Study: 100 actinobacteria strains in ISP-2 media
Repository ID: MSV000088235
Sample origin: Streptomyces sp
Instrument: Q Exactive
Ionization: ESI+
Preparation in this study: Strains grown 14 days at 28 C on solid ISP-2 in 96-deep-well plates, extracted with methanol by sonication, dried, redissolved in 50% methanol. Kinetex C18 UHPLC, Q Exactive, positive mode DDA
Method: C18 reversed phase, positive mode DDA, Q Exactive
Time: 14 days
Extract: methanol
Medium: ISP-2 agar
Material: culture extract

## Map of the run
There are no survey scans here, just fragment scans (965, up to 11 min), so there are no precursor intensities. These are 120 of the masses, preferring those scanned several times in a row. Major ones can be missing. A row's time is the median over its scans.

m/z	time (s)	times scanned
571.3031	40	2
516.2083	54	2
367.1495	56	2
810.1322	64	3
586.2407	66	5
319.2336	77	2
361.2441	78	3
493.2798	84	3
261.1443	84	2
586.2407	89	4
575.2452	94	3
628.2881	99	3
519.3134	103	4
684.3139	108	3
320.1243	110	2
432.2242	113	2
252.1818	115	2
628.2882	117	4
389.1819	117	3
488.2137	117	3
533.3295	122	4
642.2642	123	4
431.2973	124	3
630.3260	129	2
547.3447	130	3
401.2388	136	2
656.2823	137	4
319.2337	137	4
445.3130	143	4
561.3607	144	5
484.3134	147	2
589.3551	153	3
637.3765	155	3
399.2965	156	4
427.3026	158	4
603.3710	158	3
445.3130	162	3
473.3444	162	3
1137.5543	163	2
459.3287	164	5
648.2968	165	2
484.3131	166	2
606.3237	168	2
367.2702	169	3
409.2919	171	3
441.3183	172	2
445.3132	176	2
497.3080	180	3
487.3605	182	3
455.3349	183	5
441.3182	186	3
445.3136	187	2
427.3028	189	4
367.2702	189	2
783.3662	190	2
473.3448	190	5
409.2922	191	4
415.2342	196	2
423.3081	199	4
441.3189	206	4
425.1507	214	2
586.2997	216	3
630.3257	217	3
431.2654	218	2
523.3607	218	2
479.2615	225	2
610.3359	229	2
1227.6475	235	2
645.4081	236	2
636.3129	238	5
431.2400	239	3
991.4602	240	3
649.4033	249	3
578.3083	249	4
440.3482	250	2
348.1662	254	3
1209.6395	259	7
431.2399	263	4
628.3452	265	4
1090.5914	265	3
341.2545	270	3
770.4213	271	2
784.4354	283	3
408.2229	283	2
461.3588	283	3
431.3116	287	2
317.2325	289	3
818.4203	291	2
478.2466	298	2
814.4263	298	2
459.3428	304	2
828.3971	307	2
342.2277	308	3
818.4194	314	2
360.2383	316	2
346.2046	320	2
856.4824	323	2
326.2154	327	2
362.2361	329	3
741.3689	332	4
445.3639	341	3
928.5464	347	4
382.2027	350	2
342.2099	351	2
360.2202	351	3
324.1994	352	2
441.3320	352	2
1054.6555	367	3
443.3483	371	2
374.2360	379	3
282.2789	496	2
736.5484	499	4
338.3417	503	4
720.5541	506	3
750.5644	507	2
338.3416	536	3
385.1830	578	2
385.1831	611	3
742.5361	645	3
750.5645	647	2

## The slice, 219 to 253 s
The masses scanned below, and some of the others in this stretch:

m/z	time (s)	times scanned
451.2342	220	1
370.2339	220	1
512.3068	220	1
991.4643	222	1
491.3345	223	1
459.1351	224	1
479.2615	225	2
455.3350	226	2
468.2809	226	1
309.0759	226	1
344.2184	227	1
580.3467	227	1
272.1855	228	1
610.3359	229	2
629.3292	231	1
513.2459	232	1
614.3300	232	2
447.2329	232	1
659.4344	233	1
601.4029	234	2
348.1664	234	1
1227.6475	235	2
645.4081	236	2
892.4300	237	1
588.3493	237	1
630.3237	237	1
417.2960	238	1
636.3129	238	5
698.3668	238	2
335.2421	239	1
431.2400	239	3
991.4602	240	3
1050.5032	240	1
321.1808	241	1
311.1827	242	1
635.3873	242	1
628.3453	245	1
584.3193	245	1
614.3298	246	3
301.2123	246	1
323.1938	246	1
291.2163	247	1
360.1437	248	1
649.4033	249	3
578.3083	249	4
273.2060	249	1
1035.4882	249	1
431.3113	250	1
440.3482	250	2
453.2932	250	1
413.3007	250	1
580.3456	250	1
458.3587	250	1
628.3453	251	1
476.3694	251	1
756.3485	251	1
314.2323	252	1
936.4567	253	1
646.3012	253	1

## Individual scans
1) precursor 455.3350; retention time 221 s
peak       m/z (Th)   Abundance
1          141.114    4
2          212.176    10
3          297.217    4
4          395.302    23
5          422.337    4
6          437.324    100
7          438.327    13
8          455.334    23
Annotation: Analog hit: Leupeptin Pr-LL | CCC(=O)NC(CC(C)C)C(=O)NC(CC(C)C)C(=O)NC(C=O)CCCN=C(N)N | [M+H]+ | delta +14.0157 | +CH2. Ion C22H43N6O4+, neutral C22H42N6O4. Most simply one more CH2 (methylated form or homolog), position undetermined.
Annotated peaks: 141.114 C6H13N4+ | 212.176 C11H22N3O+ | 297.217 C16H29N2O3+ | 395.302 C21H39N4O3+ loss of CH4N2O | 437.324 C22H41N6O3+ loss of H2O | 455.334 C22H43N6O4+ (precursor)

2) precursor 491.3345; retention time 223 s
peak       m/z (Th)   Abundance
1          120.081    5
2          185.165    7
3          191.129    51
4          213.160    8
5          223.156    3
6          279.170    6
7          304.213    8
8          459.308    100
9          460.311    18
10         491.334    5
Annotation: Losses from the precursor: CH4O to 459.308. Small ions: 120.081 C8H10N+. No confident formula. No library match.

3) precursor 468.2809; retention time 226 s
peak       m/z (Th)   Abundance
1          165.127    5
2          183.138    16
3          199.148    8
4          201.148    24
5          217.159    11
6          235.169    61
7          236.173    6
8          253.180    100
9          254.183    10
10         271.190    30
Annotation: Ion C21H42NO10+, likely [M+NH4]+ of C21H38O10; structure open.
Annotated peaks: 165.127 C11H17O+ | 183.138 C11H19O2+ | 199.148 C15H19+ | 201.148 C11H21O3+ | 217.159 C15H21O+ | 235.169 C15H23O2+ | 253.180 C15H25O3+ | 271.190 C15H27O4+

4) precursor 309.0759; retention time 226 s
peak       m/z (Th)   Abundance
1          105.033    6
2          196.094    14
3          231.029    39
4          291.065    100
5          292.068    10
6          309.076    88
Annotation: Ion C18H13O5+, likely [M+H]+ of C18H12O5; structure open.
Annotated peaks: 105.033 C7H5O+ | 231.029 C12H7O5+ loss of C6H6 | 291.065 C18H11O4+ loss of H2O | 309.076 C18H13O5+ (precursor)

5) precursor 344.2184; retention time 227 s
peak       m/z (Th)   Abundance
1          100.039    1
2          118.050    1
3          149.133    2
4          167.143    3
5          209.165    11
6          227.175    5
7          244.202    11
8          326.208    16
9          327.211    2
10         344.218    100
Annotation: Tentative composition C16H30N3O5+.
Annotated peaks: 100.039 C4H6NO2+ | 118.050 C4H8NO3+ | 149.133 C11H17+ | 167.143 C11H19O+ | 209.165 C12H21N2O+ | 227.175 C12H23N2O2+ | 244.202 C12H26N3O2+ | 326.208 C16H28N3O4+ loss of H2O | 344.218 C16H30N3O5+ (precursor)
Structure candidates for C16H29N3O5 [M+H]+, most likely first: CNCC(=O)NC(CCCCNC(=O)CCC(=O)O)C(=O)C(C)C 0.12 | none of these 0.88

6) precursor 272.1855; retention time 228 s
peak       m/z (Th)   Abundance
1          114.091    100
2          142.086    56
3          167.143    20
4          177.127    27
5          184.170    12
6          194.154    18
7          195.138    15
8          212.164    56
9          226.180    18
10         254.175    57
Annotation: Ion C14H26NO4+, likely [M+H]+ of C14H25NO4; structure open.
Annotated peaks: 114.091 C6H12NO+ | 142.086 C7H12NO2+ | 167.143 C11H19O+ | 177.127 C12H17O+ | 184.170 C11H22NO+ loss of C3H4O3 | 194.154 C12H20NO+ loss of C2H6O3 | 195.138 C12H19O2+ loss of C2H7NO2 | 212.164 C12H22NO2+ loss of C2H4O2 | 226.180 C13H24NO2+ loss of CH2O2 | 254.175 C14H24NO3+ loss of H2O

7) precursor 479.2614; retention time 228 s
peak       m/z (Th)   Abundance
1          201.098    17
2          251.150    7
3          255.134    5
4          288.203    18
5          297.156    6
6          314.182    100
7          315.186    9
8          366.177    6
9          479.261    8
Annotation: Ion C22H35N6O6+, likely [M+H]+ of C22H34N6O6; structure open. Class: Carboxylic acids and derivatives.
Annotated peaks: 201.098 C7H13N4O3+ | 288.203 C12H26N5O3+ | 297.156 C13H21N4O4+ | 314.182 C13H24N5O4+ | 366.177 C16H24N5O5+ | 479.261 C22H35N6O6+ (precursor)

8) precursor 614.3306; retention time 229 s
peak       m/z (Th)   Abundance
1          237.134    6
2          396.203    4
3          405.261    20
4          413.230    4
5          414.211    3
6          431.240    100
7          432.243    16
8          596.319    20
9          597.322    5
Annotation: Tentative composition C30H44N7O7+.
Annotated peaks: 431.240 C21H31N6O4+ | 596.319 C30H42N7O6+ loss of H2O

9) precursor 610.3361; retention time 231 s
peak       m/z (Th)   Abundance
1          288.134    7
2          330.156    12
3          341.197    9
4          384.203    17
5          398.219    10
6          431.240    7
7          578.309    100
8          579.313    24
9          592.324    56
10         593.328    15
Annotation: Losses from the precursor: H2O to 592.324, CH4O to 578.309. No confident formula. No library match.

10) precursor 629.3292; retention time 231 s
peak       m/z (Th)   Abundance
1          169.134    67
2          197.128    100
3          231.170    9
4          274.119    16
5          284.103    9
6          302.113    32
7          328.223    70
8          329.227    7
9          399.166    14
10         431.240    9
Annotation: Tentatively CC(C)CC(NC(=O)C(NC(=O)C1CCCN1C(=O)C(CC(=O)O)NC(=O)C(N)Cc1c[nH]c2ccccc12)C(C)C)C(=O)O or a related isomer (C31H44N6O8, [M+H]+). Class: Polypeptides.
Annotated peaks: 169.134 C9H17N2O+ | 197.128 C10H17N2O2+ | 231.170 C11H23N2O3+ | 274.119 C14H16N3O3+ | 284.103 C15H14N3O3+ | 302.113 C15H16N3O4+ | 328.223 C16H30N3O4+ | 399.166 C20H23N4O5+

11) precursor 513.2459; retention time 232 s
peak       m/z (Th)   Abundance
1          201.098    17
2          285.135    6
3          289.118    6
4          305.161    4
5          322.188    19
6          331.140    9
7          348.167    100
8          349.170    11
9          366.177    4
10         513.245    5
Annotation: Ion C25H33N6O6+, likely [M+H]+ of C25H32N6O6; structure open. Class: Carboxylic acids and derivatives.
Annotated peaks: 201.098 C7H13N4O3+ | 322.188 C15H24N5O3+ | 331.140 C16H19N4O4+ | 348.167 C16H22N5O4+ | 513.245 C25H33N6O6+ (precursor)
Structure candidates for C25H32N6O6 [M+H]+, most likely first: NC(N)=NCCCC(NC(=O)NC(Cc1ccccc1)C(=O)O)C(=O)NC(Cc1ccccc1)C(=O)O (in silico) 0.17 | none of these 0.83

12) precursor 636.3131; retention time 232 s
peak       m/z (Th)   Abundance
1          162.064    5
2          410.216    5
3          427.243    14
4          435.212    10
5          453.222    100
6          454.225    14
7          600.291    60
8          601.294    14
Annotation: Tentative composition C31H46N3O11+. This ion alone may not settle the call.
Annotated peaks: 410.216 C21H32NO7+ | 427.243 C21H35N2O7+ | 435.212 C22H31N2O7+ | 453.222 C22H33N2O8+ | 600.291 C31H42N3O9+ loss of 2 H2O

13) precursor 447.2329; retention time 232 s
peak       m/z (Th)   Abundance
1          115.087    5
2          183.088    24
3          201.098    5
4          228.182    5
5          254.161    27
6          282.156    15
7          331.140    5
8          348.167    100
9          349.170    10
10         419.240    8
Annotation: No confident formula. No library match.

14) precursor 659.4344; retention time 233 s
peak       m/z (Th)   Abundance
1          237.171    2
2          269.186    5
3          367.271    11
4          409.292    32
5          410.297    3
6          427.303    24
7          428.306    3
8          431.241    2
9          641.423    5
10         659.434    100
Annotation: Losses from the precursor: H2O to 641.423. No confident formula. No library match.

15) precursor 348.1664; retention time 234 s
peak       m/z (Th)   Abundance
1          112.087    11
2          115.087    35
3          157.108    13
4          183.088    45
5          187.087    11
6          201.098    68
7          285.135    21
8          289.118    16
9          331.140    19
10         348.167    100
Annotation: Ion C16H22N5O4+, likely [M+H]+ of C16H21N5O4; structure open.
Annotated peaks: 112.087 C5H10N3+ | 115.087 C5H11N2O+ | 157.108 C6H13N4O+ | 183.088 C7H11N4O2+ | 187.087 C11H11N2O+ | 201.098 C7H13N4O3+ | 285.135 C15H17N4O2+ loss of CH5NO2 | 289.118 C15H17N2O4+ loss of CH5N3 | 331.140 C16H19N4O4+ loss of NH3 | 348.167 C16H22N5O4+ (precursor)

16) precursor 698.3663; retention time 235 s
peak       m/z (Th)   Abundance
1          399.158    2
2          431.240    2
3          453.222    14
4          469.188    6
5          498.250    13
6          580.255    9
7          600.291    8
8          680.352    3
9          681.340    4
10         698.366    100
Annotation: Losses from the precursor: NH3 to 681.340. Candidate ion formulas, none certain: C37H52N3O10+ 0.28; C32H57N3NaO10S+ 0.13. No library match.

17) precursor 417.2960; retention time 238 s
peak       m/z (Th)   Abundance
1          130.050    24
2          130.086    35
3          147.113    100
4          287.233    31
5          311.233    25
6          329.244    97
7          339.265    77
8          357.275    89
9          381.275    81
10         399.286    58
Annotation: Tentative composition C21H41N2O6+.
Annotated peaks: 130.050 C5H8NO3+ | 130.086 C6H12NO2+ | 147.113 C6H15N2O2+ | 287.233 C15H31N2O3+ | 311.233 C17H31N2O3+ | 329.244 C17H33N2O4+ loss of C4H8O2 | 339.265 C19H35N2O3+ loss of C2H6O3 | 357.275 C19H37N2O4+ loss of C2H4O2 | 381.275 C21H37N2O4+ loss of 2 H2O | 399.286 C21H39N2O5+ loss of H2O

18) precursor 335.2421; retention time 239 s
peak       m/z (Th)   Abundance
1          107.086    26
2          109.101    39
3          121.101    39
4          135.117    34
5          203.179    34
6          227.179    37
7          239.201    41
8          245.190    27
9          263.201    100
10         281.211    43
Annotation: Ion C17H35O6+, likely [M+H]+ of C17H34O6; structure open.
Annotated peaks: 107.086 C8H11+ | 109.101 C8H13+ | 121.101 C9H13+ | 135.117 C10H15+ | 203.179 C15H23+ | 239.201 C15H27O2+ | 245.190 C17H25O+ | 263.201 C17H27O2+ | 281.211 C17H29O3+ loss of 3 H2O

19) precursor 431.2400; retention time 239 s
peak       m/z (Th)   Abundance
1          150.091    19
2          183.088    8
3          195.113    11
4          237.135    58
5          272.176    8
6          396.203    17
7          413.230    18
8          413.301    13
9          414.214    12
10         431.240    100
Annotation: Tentative composition C21H31N6O4+.
Annotated peaks: 150.091 C9H12NO+ | 183.088 C7H11N4O2+ | 195.113 C10H15N2O2+ | 237.135 C11H17N4O2+ | 272.176 C16H22N3O+ | 396.203 C21H26N5O3+ loss of H2O + NH3 | 413.230 C21H29N6O3+ loss of H2O | 414.214 C21H28N5O4+ loss of NH3 | 431.240 C21H31N6O4+ (precursor)

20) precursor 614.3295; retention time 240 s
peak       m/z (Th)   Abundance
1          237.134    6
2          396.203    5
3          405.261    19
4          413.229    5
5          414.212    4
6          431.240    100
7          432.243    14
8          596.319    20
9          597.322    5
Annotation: Tentative composition C30H44N7O7+.
Annotated peaks: 431.240 C21H31N6O4+ | 596.319 C30H42N7O6+ loss of H2O

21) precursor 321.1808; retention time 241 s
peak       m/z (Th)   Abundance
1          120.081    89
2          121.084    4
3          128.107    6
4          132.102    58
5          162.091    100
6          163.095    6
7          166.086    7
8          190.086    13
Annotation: Tentatively CC(=O)NC(Cc1ccccc1)C(=O)NC(CC(C)C)C(=O)O or a related isomer (C17H24N2O4, [M+H]+). Class: Carboxylic acids and derivatives.
Annotated peaks: 120.081 C8H10N+ | 128.107 C7H14NO+ | 132.102 C6H14NO2+ | 162.091 C10H12NO+ | 166.086 C9H12NO2+ | 190.086 C11H12NO2+
Structure candidates for C17H24N2O4 [M+H]+, most likely first: CC(=O)NC(Cc1ccccc1)C(=O)NC(CC(C)C)C(=O)O 0.21 | none of these 0.79

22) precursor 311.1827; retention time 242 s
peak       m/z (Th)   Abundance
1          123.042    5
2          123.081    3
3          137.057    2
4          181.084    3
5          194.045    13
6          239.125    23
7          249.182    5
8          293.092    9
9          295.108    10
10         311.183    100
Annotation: Tentative composition C15H28NaO5+.
Annotated peaks: 123.042 C5H8NaO2+ | 123.081 C8H11O+ | 137.057 C6H10NaO2+ | 181.084 C8H14NaO3+ | 239.125 C11H20NaO4+ loss of C4H8O | 249.182 C14H26NaO2+ loss of CH2O3 | 311.183 C15H28NaO5+ (precursor)

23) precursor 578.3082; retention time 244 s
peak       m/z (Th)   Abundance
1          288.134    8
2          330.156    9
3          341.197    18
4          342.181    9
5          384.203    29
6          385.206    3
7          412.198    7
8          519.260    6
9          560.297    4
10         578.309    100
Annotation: Ion C30H40N7O5+, likely [M+H]+ of C30H39N7O5; structure open. Class: Carboxylic acids and derivatives.
Annotated peaks: 288.134 C15H18N3O3+ | 330.156 C16H20N5O3+ | 341.197 C19H25N4O2+ | 342.181 C19H24N3O3+ | 384.203 C20H26N5O3+ | 412.198 C21H26N5O4+ | 519.260 C29H35N4O5+ loss of CH5N3 | 560.297 C30H38N7O4+ loss of H2O | 578.309 C30H40N7O5+ (precursor)

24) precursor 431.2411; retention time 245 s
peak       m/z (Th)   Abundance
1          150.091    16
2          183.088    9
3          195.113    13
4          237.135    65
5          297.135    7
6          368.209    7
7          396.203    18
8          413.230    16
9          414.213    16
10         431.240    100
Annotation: Tentative composition C21H31N6O4+.
Annotated peaks: 150.091 C9H12NO+ | 183.088 C7H11N4O2+ | 195.113 C10H15N2O2+ | 237.135 C11H17N4O2+ | 297.135 C16H17N4O2+ | 368.209 C20H26N5O2+ loss of CH5NO2 | 396.203 C21H26N5O3+ loss of H2O + NH3 | 413.230 C21H29N6O3+ loss of H2O | 414.213 C21H28N5O4+ loss of NH3 | 431.240 C21H31N6O4+ (precursor)

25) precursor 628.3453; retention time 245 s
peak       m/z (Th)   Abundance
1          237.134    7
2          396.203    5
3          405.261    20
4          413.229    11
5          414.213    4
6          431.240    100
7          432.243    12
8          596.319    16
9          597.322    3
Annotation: Tentative composition C31H46N7O7+. Class: Carboxylic acids and derivatives. This scan alone may not settle the call.
Annotated peaks: 431.240 C21H31N6O4+ | 596.319 C30H42N7O6+ loss of CH4O

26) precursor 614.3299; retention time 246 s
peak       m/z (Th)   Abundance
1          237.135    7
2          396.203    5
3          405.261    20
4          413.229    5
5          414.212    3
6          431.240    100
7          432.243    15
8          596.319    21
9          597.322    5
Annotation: Tentative composition C30H44N7O7+.
Annotated peaks: 431.240 C21H31N6O4+ | 596.319 C30H42N7O6+ loss of H2O

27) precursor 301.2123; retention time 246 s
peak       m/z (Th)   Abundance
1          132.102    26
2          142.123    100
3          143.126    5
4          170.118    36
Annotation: Ion C15H29N2O4+, likely [M+H]+ of C15H28N2O4; structure open. Class: Carboxylic acids and derivatives.
Annotated peaks: 132.102 C6H14NO2+ | 142.123 C8H16NO+ | 170.118 C9H16NO2+

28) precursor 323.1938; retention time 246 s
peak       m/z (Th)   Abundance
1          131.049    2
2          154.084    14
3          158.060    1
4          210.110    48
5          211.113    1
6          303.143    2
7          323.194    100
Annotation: Comes out with scan 27, and the two masses fit one molecule, C15H28N2O4, as [M+H]+ there and [M+Na]+ here. So this ion is probably C15H28N2NaO4+.
Annotated peaks: 131.049 C9H7O+ | 154.084 C6H13NNaO2+ | 210.110 C9H17NNaO3+ | 323.194 C15H28N2NaO4+ (precursor)

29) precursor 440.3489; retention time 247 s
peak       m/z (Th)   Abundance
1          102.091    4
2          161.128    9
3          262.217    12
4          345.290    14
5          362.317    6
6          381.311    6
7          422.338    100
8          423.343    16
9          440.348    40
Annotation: Tentative composition C24H46N3O4+. Class: Carboxylic acids and derivatives.
Annotated peaks: 102.091 C5H12NO+ | 161.128 C7H17N2O2+ | 262.217 C17H28NO+ | 345.290 C22H37N2O+ | 362.317 C22H40N3O+ loss of C2H6O3 | 381.311 C22H41N2O3+ loss of C2H5NO | 422.338 C24H44N3O3+ loss of H2O | 440.348 C24H46N3O4+ (precursor)

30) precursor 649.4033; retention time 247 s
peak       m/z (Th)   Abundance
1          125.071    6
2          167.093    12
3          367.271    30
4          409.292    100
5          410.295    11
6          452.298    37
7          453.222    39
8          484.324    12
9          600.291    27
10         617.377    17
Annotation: Losses from the precursor: CH4O to 617.377. Small ions: 125.071 C6H9N2O+. No confident formula. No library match.

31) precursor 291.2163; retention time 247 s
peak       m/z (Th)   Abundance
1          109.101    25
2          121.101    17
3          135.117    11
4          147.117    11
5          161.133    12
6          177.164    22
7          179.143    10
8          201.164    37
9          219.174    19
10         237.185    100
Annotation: Ion C15H31O5+, likely [M+H]+ of C15H30O5; structure open.
Annotated peaks: 109.101 C8H13+ | 121.101 C9H13+ | 135.117 C10H15+ | 147.117 C11H15+ | 161.133 C12H17+ | 177.164 C13H21+ | 179.143 C12H19O+ | 201.164 C15H21+ | 219.174 C15H23O+ | 237.185 C15H25O2+ loss of 3 H2O

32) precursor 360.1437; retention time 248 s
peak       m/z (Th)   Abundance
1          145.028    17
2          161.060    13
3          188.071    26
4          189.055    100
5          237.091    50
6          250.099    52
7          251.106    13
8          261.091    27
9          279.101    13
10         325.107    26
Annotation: Ion C19H22NO6+, likely [M+H]+ of C19H21NO6; structure open.
Annotated peaks: 145.028 C9H5O2+ | 161.060 C10H9O2+ | 188.071 C11H10NO2+ | 189.055 C11H9O3+ | 237.091 C16H13O2+ | 250.099 C17H14O2+• | 251.106 C17H15O2+ | 261.091 C18H13O2+ | 279.101 C18H15O3+ | 325.107 C19H17O5+ loss of H2O + NH3

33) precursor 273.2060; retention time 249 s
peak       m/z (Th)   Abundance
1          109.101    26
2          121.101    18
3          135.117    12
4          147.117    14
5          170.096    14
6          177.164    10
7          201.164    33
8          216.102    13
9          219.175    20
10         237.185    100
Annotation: Comes out with scan 31, and together they fit one molecule, C15H30O5, as [M+H]+ there and [M+H-H2O]+ here. So this ion is probably C15H29O4+.
Annotated peaks: 109.101 C8H13+ | 121.101 C9H13+ | 135.117 C10H15+ | 147.117 C11H15+ | 177.164 C13H21+ | 201.164 C15H21+ | 219.175 C15H23O+ loss of 3 H2O | 237.185 C15H25O2+ loss of 2 H2O

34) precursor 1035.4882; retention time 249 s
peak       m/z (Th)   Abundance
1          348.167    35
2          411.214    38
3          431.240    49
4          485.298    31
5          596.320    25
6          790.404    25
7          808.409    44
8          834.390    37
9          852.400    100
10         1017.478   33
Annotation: Losses from the precursor: H2O to 1017.478. No confident formula. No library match.

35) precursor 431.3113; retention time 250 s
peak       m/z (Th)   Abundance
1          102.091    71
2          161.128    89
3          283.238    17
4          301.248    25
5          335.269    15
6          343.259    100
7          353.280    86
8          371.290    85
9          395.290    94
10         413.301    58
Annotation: Tentative composition C22H43N2O6+.
Annotated peaks: 102.091 C5H12NO+ | 161.128 C7H17N2O2+ | 283.238 C16H31N2O2+ | 301.248 C16H33N2O3+ | 335.269 C20H35N2O2+ | 343.259 C18H35N2O4+ loss of C4H8O2 | 353.280 C20H37N2O3+ loss of C2H6O3 | 371.290 C20H39N2O4+ loss of C2H4O2 | 395.290 C22H39N2O4+ loss of 2 H2O | 413.301 C22H41N2O5+ loss of H2O

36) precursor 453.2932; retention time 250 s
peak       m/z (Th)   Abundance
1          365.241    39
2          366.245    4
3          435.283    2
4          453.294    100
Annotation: Tentative composition C22H42N2NaO6+.
Annotated peaks: 365.241 C18H34N2NaO4+ loss of C4H8O2 | 435.283 C22H40N2NaO5+ loss of H2O | 453.294 C22H42N2NaO6+ (precursor)

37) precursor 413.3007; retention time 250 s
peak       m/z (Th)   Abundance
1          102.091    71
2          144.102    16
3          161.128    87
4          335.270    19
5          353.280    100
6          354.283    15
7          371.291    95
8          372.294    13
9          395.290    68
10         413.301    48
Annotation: Tentative composition C22H41N2O5+.
Annotated peaks: 102.091 C5H12NO+ | 144.102 C7H14NO2+ | 161.128 C7H17N2O2+ | 335.270 C20H35N2O2+ loss of C2H6O3 | 353.280 C20H37N2O3+ loss of C2H4O2 | 371.291 C20H39N2O4+ loss of C2H2O | 395.290 C22H39N2O4+ loss of H2O | 413.301 C22H41N2O5+ (precursor)

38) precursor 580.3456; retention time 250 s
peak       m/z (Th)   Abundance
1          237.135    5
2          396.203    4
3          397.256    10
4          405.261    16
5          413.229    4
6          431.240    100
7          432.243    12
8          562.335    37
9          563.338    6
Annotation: Losses from the precursor: H2O to 562.335. No confident formula. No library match.

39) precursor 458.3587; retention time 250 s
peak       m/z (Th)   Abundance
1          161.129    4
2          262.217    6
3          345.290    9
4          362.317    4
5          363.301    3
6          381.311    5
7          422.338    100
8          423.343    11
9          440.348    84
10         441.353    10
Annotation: Tentative composition C24H48N3O5+.
Annotated peaks: 345.290 C22H37N2O+ | 381.311 C22H41N2O3+ loss of C2H7NO2 | 422.338 C24H44N3O3+ loss of 2 H2O | 440.348 C24H46N3O4+ loss of H2O

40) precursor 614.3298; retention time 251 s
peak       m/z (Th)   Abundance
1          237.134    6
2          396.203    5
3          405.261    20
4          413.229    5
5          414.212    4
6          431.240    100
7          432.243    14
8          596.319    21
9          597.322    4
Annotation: Tentative composition C30H44N7O7+.
Annotated peaks: 431.240 C21H31N6O4+ | 596.319 C30H42N7O6+ loss of H2O

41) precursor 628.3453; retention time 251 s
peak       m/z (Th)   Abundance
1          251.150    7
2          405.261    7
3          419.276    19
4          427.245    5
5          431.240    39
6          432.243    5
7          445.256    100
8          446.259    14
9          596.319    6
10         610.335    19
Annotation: Tentative composition C31H46N7O7+. Class: Carboxylic acids and derivatives.
Annotated peaks: 431.240 C21H31N6O4+ | 445.256 C22H33N6O4+ | 596.319 C30H42N7O6+ loss of CH4O | 610.335 C31H44N7O6+ loss of H2O

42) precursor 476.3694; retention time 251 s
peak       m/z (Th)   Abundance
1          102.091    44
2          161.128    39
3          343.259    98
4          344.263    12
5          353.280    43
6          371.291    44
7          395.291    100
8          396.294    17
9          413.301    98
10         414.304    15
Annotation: Tentative composition C24H50N3O6+. This ion alone may not settle the call.
Annotated peaks: 102.091 C5H12NO+ | 161.128 C7H17N2O2+ | 343.259 C18H35N2O4+ | 371.291 C20H39N2O4+ | 395.291 C22H39N2O4+ | 413.301 C22H41N2O5+

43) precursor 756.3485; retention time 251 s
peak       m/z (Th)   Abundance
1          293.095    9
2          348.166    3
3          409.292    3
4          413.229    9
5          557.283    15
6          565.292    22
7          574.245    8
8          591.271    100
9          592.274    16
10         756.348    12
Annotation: Candidate ion formulas, none certain: C43H54N3O5S2+ 0.24. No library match.

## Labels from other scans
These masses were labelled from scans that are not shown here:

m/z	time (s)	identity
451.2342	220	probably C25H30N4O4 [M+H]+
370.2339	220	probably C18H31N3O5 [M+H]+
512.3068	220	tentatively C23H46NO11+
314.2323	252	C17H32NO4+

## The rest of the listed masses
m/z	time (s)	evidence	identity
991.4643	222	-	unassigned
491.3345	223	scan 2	unassigned
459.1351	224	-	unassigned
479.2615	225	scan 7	probably C22H34N6O6 [M+H]+
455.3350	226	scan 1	probably C22H42N6O4 [M+H]+
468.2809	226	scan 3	probably C21H38O10 [M+NH4]+
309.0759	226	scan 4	probably C18H12O5 [M+H]+
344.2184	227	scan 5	tentatively C16H30N3O5+
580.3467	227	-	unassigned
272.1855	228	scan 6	probably C14H25NO4 [M+H]+
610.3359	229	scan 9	unassigned
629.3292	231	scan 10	tentatively CC(C)CC(NC(=O)C(NC(=O)C1CCCN1C(=O)C(CC(=O)O)NC(=O)C(N)Cc1c[nH]c2ccccc12)C(C)C)C(=O)O or an isomer, C31H44N6O8 [M+H]+
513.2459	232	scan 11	probably C25H32N6O6 [M+H]+
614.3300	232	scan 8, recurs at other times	tentatively C30H44N7O7+ (perhaps background, or a peak's tail)
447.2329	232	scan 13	unassigned
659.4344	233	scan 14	unassigned
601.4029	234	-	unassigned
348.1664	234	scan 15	probably C16H21N5O4 [M+H]+
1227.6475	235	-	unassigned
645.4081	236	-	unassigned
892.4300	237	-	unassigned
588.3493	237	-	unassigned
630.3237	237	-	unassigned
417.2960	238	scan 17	tentatively C21H41N2O6+
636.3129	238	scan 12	tentatively C31H46N3O11+
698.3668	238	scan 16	unassigned
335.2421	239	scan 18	probably C17H34O6 [M+H]+
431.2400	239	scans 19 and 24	tentatively C21H31N6O4+
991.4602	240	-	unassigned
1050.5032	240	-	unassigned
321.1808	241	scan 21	tentatively CC(=O)NC(Cc1ccccc1)C(=O)NC(CC(C)C)C(=O)O or an isomer, C17H24N2O4 [M+H]+
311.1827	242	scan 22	tentatively C15H28NaO5+
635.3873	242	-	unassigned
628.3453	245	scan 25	tentatively C31H46N7O7+
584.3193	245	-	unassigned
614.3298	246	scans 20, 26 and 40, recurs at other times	tentatively C30H44N7O7+ (perhaps background, or a peak's tail)
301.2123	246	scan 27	probably C15H28N2O4 [M+H]+
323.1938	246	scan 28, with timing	probably [M+Na]+ of the molecule that gives 301.2123 (C15H28N2O4)
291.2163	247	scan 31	probably C15H30O5 [M+H]+
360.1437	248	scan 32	probably C19H21NO6 [M+H]+
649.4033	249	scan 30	unassigned
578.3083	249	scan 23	probably C30H39N7O5 [M+H]+
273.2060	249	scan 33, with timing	probably [M+H-H2O]+ of the molecule that gives 291.2163 (C15H30O5)
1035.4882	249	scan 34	unassigned
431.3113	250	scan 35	tentatively C22H43N2O6+
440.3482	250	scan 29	tentatively C24H46N3O4+
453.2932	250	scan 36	tentatively C22H42N2NaO6+
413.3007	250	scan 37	tentatively C22H41N2O5+
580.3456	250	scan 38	unassigned
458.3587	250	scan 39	tentatively C24H48N3O5+
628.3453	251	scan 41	tentatively C31H46N7O7+
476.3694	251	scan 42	tentatively C24H50N3O6+
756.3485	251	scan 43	unassigned
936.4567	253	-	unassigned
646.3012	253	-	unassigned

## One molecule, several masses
- At 246 s, 2 masses probably come from one molecule, C15H28N2O4: 301.2123 [M+H]+ and 323.1938 [M+Na]+.
- At 247 s, 2 masses probably come from one molecule, C15H30O5: 291.2163 [M+H]+ and 273.2060 [M+H-H2O]+.